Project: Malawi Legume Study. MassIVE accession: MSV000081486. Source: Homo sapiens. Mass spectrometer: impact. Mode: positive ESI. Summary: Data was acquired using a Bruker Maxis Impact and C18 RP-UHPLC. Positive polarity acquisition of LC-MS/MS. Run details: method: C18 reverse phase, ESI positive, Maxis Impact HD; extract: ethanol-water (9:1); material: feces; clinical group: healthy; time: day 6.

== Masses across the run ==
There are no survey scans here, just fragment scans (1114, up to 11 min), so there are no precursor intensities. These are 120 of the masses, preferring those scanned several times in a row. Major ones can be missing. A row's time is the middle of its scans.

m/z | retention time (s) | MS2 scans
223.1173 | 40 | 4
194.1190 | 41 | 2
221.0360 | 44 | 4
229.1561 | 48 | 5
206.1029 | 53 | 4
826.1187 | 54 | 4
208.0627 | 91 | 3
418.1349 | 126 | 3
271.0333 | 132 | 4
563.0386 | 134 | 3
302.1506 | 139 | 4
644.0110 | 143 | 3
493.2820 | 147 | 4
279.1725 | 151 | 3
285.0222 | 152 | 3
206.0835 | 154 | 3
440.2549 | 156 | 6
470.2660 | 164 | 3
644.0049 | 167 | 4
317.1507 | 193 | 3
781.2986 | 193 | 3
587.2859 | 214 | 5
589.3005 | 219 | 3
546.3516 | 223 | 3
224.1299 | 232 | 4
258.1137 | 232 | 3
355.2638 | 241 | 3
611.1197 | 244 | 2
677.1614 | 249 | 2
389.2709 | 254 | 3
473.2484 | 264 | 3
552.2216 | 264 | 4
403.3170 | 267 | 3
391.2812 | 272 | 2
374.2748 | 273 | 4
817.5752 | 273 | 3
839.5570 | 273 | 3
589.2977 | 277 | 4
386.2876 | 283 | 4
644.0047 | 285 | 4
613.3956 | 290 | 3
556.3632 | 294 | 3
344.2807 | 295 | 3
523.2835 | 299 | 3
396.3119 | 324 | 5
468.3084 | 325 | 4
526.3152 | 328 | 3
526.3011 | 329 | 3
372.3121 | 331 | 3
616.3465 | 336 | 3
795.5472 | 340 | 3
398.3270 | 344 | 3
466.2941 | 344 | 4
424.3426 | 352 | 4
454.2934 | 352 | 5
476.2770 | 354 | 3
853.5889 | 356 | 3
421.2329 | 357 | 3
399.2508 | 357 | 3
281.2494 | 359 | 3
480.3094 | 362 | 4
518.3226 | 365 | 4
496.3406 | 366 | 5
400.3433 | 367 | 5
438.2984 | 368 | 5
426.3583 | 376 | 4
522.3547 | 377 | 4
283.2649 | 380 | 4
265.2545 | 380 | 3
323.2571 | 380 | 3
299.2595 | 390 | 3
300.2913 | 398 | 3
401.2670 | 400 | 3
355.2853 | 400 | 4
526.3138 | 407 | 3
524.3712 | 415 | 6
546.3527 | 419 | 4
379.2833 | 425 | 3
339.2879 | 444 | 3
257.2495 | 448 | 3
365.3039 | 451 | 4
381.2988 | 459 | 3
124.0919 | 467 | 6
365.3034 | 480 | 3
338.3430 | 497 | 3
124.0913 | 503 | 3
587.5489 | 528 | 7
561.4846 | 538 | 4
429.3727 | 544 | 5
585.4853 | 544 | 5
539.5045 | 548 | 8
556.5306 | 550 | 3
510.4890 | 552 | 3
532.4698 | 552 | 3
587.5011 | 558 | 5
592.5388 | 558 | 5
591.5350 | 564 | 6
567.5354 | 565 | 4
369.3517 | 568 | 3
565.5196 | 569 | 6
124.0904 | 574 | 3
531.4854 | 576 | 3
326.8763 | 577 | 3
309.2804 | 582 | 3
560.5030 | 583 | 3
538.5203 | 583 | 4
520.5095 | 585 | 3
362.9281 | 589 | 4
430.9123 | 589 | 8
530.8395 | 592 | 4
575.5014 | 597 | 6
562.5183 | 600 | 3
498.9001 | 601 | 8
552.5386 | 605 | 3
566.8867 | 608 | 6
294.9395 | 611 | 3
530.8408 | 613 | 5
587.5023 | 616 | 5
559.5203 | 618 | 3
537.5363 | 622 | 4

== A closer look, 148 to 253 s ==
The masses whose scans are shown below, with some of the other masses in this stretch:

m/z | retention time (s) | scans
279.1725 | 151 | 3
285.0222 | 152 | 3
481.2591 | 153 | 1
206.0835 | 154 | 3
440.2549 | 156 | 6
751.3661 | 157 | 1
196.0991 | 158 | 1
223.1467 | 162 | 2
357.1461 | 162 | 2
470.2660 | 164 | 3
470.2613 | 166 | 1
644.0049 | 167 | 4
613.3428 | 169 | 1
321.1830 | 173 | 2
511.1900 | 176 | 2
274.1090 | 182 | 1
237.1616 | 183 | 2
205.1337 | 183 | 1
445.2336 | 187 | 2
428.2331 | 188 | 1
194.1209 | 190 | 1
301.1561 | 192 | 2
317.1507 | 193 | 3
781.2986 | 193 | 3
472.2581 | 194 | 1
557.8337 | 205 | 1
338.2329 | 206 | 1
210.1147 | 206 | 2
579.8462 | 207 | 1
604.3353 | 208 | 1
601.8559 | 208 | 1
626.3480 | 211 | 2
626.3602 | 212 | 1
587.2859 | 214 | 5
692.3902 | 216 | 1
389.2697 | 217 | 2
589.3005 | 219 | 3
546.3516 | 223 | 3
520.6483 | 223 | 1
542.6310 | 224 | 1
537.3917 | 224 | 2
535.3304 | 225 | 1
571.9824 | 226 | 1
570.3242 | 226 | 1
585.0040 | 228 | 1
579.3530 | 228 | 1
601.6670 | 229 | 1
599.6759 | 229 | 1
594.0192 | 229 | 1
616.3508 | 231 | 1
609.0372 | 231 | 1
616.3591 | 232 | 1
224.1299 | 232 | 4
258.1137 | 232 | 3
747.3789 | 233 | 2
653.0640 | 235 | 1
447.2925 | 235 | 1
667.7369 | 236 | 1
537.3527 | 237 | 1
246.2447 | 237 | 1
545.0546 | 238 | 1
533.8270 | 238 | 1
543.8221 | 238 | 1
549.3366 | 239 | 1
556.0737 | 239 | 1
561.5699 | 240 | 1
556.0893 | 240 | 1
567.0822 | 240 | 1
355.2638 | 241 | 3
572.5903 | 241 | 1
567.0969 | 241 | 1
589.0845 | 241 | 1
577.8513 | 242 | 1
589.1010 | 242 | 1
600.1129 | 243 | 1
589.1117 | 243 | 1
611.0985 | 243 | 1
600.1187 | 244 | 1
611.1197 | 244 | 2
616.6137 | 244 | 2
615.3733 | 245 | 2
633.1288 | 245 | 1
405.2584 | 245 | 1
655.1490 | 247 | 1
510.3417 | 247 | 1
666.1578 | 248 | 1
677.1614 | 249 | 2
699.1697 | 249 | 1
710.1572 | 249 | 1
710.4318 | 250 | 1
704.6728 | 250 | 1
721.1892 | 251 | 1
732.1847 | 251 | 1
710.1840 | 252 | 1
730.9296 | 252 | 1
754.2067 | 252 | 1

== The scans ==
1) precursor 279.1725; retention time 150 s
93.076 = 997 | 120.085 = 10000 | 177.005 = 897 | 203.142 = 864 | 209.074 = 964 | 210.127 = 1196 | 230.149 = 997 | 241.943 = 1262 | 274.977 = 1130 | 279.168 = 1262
The ion is C15H23N2O3+. This scan alone may not settle the call. Much of the strong signal is not assigned to this ion.

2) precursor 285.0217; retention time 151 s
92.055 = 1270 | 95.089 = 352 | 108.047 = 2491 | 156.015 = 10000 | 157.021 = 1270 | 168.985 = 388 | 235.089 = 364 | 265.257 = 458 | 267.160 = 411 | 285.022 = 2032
The ion is C10H10ClN4O2S+. This scan alone may not settle the call. Much of the strong signal is not assigned to this ion.

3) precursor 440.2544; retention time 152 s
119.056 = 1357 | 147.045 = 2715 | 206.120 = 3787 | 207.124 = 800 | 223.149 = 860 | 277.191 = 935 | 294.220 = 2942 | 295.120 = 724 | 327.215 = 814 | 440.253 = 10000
C25H34N3O4+; most likely C25H33N3O4 as [M+H]+. No structure assigned.

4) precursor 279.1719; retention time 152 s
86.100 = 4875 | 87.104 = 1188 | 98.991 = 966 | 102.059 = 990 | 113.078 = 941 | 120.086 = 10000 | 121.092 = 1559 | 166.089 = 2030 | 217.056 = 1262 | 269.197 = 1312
C15H23N2O3+; most likely C15H22N2O3 as [M+H]+. No structure assigned. Much of the strong signal is not assigned to this ion.

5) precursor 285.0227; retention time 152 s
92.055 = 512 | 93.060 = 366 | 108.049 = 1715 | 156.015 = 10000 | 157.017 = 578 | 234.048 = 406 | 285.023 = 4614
The ion is C10H10ClN4O2S+. This scan alone may not settle the call. Much of the strong signal is not assigned to this ion.

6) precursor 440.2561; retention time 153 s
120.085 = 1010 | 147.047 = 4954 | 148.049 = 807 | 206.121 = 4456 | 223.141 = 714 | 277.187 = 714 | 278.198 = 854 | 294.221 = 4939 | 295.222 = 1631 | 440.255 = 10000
C25H34N3O4+; most likely C25H33N3O4 as [M+H]+. No structure assigned.

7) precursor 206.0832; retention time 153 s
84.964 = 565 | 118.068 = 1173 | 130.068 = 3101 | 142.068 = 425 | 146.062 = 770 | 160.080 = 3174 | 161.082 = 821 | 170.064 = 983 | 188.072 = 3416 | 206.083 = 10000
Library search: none. No confident formula. Mass differences fit H2O to 188.072, C2H4O2 to 146.062, CH2O2 + H2O to 142.068.

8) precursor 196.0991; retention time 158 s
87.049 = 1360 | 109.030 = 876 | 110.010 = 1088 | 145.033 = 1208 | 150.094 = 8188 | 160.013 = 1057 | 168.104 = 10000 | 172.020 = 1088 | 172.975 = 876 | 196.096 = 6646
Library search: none. No confident formula. Mass differences fit CO to 168.104, CH2O2 to 150.094. Fragments with one fitting formula: 109.030 C6H5O2+.

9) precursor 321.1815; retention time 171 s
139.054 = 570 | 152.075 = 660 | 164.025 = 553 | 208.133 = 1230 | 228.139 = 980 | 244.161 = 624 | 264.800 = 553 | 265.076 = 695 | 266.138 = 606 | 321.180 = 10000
Tentative composition C17H25N2O4+.

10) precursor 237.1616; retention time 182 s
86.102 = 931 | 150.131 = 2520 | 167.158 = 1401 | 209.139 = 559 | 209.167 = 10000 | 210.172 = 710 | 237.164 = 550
Tentative composition C13H21N2O2+. This scan alone may not settle the call.

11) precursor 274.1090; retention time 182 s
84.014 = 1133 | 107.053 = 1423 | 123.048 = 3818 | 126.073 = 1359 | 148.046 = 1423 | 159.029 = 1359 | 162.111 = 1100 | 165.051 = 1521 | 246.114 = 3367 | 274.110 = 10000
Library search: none. No confident formula. Mass differences fit CO to 246.114.

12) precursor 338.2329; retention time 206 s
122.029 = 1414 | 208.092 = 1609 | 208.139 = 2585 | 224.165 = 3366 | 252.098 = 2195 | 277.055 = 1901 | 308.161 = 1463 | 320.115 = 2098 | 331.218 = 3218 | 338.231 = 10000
Tentative composition C19H32NO4+.

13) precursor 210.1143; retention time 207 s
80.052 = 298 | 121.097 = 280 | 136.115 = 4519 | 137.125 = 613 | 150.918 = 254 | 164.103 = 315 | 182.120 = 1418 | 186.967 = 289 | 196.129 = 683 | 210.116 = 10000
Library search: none. No confident formula. Mass differences fit CO to 182.120.

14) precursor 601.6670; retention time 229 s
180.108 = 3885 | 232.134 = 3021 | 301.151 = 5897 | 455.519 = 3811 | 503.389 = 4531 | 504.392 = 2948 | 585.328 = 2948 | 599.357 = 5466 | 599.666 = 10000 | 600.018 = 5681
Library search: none. No confident formula.

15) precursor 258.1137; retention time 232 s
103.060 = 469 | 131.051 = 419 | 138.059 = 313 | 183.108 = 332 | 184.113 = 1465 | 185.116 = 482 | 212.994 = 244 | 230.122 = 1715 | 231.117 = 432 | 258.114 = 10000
Tentative composition C15H16NO3+.

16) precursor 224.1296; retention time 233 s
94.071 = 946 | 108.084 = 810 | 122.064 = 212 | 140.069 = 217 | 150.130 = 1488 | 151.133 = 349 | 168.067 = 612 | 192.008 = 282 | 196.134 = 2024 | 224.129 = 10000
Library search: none. No confident formula. Mass differences fit CO to 196.134, C4H8 to 168.067, C2H2O3 to 150.130.

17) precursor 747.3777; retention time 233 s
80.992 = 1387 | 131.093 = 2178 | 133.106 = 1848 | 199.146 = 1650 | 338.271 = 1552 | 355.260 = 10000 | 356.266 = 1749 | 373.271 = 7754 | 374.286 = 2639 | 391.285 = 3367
Tentative composition C36H59O16+. This scan alone may not settle the call.

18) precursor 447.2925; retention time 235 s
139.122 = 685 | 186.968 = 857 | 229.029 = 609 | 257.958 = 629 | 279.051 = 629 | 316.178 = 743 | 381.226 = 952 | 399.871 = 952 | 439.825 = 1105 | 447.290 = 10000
Tentative composition C21H44NaO8+. This ion alone may not settle the call.

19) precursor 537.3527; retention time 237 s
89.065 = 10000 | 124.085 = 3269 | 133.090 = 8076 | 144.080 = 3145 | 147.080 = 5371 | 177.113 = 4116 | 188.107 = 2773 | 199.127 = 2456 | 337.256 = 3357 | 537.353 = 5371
Tentative composition C29H49N2O7+. This scan alone may not settle the call.

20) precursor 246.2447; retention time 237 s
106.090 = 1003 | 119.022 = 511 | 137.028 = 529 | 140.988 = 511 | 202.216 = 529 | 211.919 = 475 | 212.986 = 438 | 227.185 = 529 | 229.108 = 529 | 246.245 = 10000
Tentative composition C14H32NO2+. This scan alone may not settle the call.

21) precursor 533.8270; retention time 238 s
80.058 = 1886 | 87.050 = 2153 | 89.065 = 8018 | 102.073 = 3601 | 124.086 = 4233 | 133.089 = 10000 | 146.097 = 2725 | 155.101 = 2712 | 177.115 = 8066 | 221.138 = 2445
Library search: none. No confident formula. Fragments with one fitting formula: 146.097 C10H12N+.

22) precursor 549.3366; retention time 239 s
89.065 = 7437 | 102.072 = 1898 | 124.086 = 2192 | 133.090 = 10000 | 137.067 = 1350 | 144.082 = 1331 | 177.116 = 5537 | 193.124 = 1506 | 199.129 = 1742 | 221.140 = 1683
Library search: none. No confident formula. Fragments with one fitting formula: 144.082 C10H10N+.

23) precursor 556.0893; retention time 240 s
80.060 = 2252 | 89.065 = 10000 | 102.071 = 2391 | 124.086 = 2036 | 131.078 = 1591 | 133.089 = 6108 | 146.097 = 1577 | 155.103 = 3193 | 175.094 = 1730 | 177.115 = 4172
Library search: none. No confident formula. Fragments with one fitting formula: 146.097 C10H12N+.

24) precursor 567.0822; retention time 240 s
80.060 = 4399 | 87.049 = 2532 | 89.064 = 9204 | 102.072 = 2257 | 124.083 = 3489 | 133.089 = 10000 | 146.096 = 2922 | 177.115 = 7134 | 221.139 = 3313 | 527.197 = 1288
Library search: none. No confident formula. Fragments with one fitting formula: 146.096 C10H12N+.

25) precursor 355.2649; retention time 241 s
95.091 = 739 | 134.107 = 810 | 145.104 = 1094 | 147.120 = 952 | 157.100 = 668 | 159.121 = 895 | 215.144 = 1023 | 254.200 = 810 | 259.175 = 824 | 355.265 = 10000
The ion is C24H35O2+. This scan alone may not settle the call.

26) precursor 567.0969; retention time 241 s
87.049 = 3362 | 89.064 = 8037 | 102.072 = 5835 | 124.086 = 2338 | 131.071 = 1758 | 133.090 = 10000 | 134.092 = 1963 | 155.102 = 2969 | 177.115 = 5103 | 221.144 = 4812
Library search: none. No confident formula.

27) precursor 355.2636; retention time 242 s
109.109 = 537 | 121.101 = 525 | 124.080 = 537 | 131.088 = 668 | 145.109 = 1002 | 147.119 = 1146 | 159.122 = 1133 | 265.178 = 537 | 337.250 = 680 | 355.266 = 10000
Tentative composition C24H35O2+.

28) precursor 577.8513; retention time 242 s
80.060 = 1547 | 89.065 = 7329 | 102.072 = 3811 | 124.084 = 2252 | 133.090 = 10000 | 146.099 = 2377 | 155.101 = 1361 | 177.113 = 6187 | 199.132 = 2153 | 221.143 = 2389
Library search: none. No confident formula.

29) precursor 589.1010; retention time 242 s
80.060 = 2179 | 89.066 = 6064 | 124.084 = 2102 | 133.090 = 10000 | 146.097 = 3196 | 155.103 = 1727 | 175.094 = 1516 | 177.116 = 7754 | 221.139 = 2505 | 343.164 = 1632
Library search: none. No confident formula. Fragments with one fitting formula: 146.097 C10H12N+.

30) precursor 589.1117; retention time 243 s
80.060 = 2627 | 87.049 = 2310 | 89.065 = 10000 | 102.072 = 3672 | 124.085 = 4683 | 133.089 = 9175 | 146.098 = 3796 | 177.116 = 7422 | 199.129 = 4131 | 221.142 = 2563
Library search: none. No confident formula. Fragments with one fitting formula: 146.098 C10H12N+.

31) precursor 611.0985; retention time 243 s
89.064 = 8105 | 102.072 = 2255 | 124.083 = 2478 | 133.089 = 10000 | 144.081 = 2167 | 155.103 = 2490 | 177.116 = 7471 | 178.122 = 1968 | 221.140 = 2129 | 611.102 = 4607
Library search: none. No confident formula. Fragments with one fitting formula: 144.081 C10H10N+.

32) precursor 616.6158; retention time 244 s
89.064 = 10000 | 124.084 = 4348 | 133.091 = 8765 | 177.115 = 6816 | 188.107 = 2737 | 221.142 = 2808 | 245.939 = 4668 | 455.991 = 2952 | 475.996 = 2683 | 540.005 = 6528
Likely inorganic or metal-containing ion. This scan alone may not settle the call. Estimated probability 0.78.

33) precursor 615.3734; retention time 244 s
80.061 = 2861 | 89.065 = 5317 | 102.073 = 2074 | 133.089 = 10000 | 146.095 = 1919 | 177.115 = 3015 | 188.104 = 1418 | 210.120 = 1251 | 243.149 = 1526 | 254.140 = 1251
The ion is C32H55O11+. This scan alone may not settle the call. Much of the strong signal is not assigned to this ion.

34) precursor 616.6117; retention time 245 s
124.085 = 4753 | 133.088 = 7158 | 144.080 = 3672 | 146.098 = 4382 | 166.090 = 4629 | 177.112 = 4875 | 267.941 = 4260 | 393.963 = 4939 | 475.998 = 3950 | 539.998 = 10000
Likely inorganic or metal-containing ion. This scan alone may not settle the call. Estimated probability 0.75.

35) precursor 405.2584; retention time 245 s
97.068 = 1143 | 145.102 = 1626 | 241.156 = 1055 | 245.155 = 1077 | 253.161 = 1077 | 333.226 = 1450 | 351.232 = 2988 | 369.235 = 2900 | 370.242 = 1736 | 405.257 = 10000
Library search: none. No confident formula. Mass differences fit 2 H2O to 369.235. Fragments with one fitting formula: 145.102 C11H13+.

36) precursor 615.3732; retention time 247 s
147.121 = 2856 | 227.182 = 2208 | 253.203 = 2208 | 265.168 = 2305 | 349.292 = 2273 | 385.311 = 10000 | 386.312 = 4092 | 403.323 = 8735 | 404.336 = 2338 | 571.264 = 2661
C32H55O11+; most likely C32H54O11 as [M+H]+. No structure assigned. Much of the strong signal is not assigned to this ion.

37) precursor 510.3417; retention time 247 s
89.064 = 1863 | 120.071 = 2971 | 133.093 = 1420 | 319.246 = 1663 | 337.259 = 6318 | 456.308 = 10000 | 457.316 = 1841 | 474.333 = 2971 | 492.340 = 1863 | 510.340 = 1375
C28H48NO7+; most likely C28H47NO7 as [M+H]+. No structure assigned. Estimated probability 0.78. Likely class: Steroids and steroid derivatives.
Structure candidates for C28H47NO7 [M+H]+, most likely first: Thr-CA, CC(O)C(NC(=O)CCC(C)C1CCC2C3C(O)CC4CC(O)CCC4(C)C3CC(O)C12C)C(=O)O: 0.22; CC(CCC(=O)NC(CCO)C(=O)O)C1CCC2C3C(O)CC4CC(O)CCC4(C)C3CC(O)C12C (in silico): 0.11; something else: 0.67
Peak assignments: 510.340: C28H48NO7+ (precursor); 457.316: C25H45O7+ (loss of C3H3N); 337.259: C17H37O6+ (loss of C11H11NO); 319.246: C17H35O5+ (loss of C11H13NO2)

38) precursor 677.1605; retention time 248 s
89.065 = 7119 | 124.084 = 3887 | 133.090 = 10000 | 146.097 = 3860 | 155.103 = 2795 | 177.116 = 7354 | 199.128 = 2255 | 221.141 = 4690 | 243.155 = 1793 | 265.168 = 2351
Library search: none. No confident formula. Fragments with one fitting formula: 146.097 C10H12N+.

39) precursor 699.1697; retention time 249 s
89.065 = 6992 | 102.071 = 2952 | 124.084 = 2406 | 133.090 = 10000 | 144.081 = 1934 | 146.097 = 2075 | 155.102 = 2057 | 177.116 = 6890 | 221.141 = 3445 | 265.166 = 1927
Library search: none. No confident formula. Fragments with one fitting formula: 146.097 C10H12N+, 144.081 C10H10N+.

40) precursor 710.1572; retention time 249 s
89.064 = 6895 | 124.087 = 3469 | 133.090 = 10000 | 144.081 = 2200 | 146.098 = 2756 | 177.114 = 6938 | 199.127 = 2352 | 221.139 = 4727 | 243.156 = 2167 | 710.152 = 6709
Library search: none. No confident formula. Fragments with one fitting formula: 144.081 C10H10N+.

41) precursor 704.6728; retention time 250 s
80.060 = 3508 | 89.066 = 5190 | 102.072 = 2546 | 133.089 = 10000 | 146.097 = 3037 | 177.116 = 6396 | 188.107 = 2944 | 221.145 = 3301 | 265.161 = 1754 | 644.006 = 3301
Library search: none. No confident formula. Fragments with one fitting formula: 146.097 C10H12N+.

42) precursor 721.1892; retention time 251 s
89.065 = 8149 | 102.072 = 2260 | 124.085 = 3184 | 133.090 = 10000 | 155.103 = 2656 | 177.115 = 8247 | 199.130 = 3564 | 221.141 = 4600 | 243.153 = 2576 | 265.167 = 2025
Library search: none. No confident formula.

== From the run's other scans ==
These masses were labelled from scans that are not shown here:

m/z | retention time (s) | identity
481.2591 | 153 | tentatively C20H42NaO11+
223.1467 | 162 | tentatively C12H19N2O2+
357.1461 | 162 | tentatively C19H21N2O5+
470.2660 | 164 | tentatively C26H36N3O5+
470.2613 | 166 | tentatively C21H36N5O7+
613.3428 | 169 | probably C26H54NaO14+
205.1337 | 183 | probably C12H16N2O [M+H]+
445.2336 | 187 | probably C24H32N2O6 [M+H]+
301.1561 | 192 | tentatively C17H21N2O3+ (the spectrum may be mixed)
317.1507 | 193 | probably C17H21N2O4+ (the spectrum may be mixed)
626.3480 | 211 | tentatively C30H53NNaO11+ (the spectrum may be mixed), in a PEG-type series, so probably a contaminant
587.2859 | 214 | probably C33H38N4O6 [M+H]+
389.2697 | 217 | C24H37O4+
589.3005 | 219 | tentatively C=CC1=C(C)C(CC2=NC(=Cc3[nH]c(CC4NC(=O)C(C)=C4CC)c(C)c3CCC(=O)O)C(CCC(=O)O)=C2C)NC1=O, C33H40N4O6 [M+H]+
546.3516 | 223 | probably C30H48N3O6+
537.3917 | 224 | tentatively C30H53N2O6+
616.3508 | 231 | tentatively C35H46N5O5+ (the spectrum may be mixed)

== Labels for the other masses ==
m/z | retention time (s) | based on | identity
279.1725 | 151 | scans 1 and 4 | probably C15H22N2O3 [M+H]+ (the spectrum may be mixed)
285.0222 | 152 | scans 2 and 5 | probably C10H10ClN4O2S+ (the spectrum may be mixed)
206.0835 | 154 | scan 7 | not assigned
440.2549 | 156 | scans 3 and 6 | probably C25H33N3O4 [M+H]+
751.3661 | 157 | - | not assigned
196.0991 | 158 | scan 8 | not assigned
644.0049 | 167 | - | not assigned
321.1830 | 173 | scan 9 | tentatively C17H25N2O4+
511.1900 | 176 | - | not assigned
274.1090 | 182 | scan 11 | not assigned
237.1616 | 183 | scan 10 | tentatively C13H21N2O2+
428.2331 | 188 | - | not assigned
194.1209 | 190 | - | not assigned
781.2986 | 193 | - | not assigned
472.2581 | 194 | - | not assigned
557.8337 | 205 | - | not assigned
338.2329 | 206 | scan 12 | tentatively C19H32NO4+
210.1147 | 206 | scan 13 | not assigned
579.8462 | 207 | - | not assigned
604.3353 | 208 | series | likely an ethoxylated polymer, in a series with steps of C2H4O
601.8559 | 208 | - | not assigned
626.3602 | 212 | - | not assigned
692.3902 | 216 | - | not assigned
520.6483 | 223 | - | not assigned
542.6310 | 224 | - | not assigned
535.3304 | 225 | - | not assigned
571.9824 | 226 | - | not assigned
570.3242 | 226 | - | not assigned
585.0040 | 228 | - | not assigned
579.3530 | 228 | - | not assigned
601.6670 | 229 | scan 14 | not assigned
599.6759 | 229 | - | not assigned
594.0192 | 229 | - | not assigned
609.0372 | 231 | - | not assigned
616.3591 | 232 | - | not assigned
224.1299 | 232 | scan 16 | not assigned
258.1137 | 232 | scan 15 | tentatively C15H16NO3+
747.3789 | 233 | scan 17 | tentatively C36H59O16+
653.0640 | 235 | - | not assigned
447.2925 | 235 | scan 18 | tentatively C21H44NaO8+
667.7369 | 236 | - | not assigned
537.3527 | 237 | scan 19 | tentatively C29H49N2O7+
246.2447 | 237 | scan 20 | tentatively C14H32NO2+
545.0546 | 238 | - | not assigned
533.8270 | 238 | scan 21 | not assigned
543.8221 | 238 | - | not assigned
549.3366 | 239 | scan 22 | not assigned
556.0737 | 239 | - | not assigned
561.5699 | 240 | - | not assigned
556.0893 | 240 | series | likely an ethoxylated polymer, in a series with steps of C2H4O
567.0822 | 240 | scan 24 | not assigned
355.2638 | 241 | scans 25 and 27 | probably C24H35O2+
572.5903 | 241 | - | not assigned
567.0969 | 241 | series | likely an ethoxylated polymer, in a series with steps of C2H4O
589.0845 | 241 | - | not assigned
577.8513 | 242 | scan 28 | not assigned
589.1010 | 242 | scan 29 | not assigned
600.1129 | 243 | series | likely an ethoxylated polymer, in a series with steps of C2H4O
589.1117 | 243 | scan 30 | not assigned
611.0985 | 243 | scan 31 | not assigned
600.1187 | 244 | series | likely an ethoxylated polymer, in a series with steps of C2H4O
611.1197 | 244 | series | likely an ethoxylated polymer, in a series with steps of C2H4O
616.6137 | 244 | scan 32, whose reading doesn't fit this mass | not assigned
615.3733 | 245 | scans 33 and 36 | probably C32H54O11 [M+H]+ (the spectrum may be mixed)
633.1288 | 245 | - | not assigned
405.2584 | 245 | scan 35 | not assigned
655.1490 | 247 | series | likely an ethoxylated polymer, in a series with steps of C2H4O
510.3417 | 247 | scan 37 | probably C28H47NO7 [M+H]+
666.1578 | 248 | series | likely an ethoxylated polymer, in a series with steps of C2H4O
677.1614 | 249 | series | likely an ethoxylated polymer, in a series with steps of C2H4O
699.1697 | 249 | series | likely an ethoxylated polymer, in a series with steps of C2H4O
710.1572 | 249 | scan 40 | not assigned
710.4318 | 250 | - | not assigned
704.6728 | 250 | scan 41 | not assigned
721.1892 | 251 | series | likely an ethoxylated polymer, in a series with steps of C2H4O
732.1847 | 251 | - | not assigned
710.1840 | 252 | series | likely an ethoxylated polymer, in a series with steps of C2H4O
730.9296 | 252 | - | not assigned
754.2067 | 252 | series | likely an ethoxylated polymer, in a series with steps of C2H4O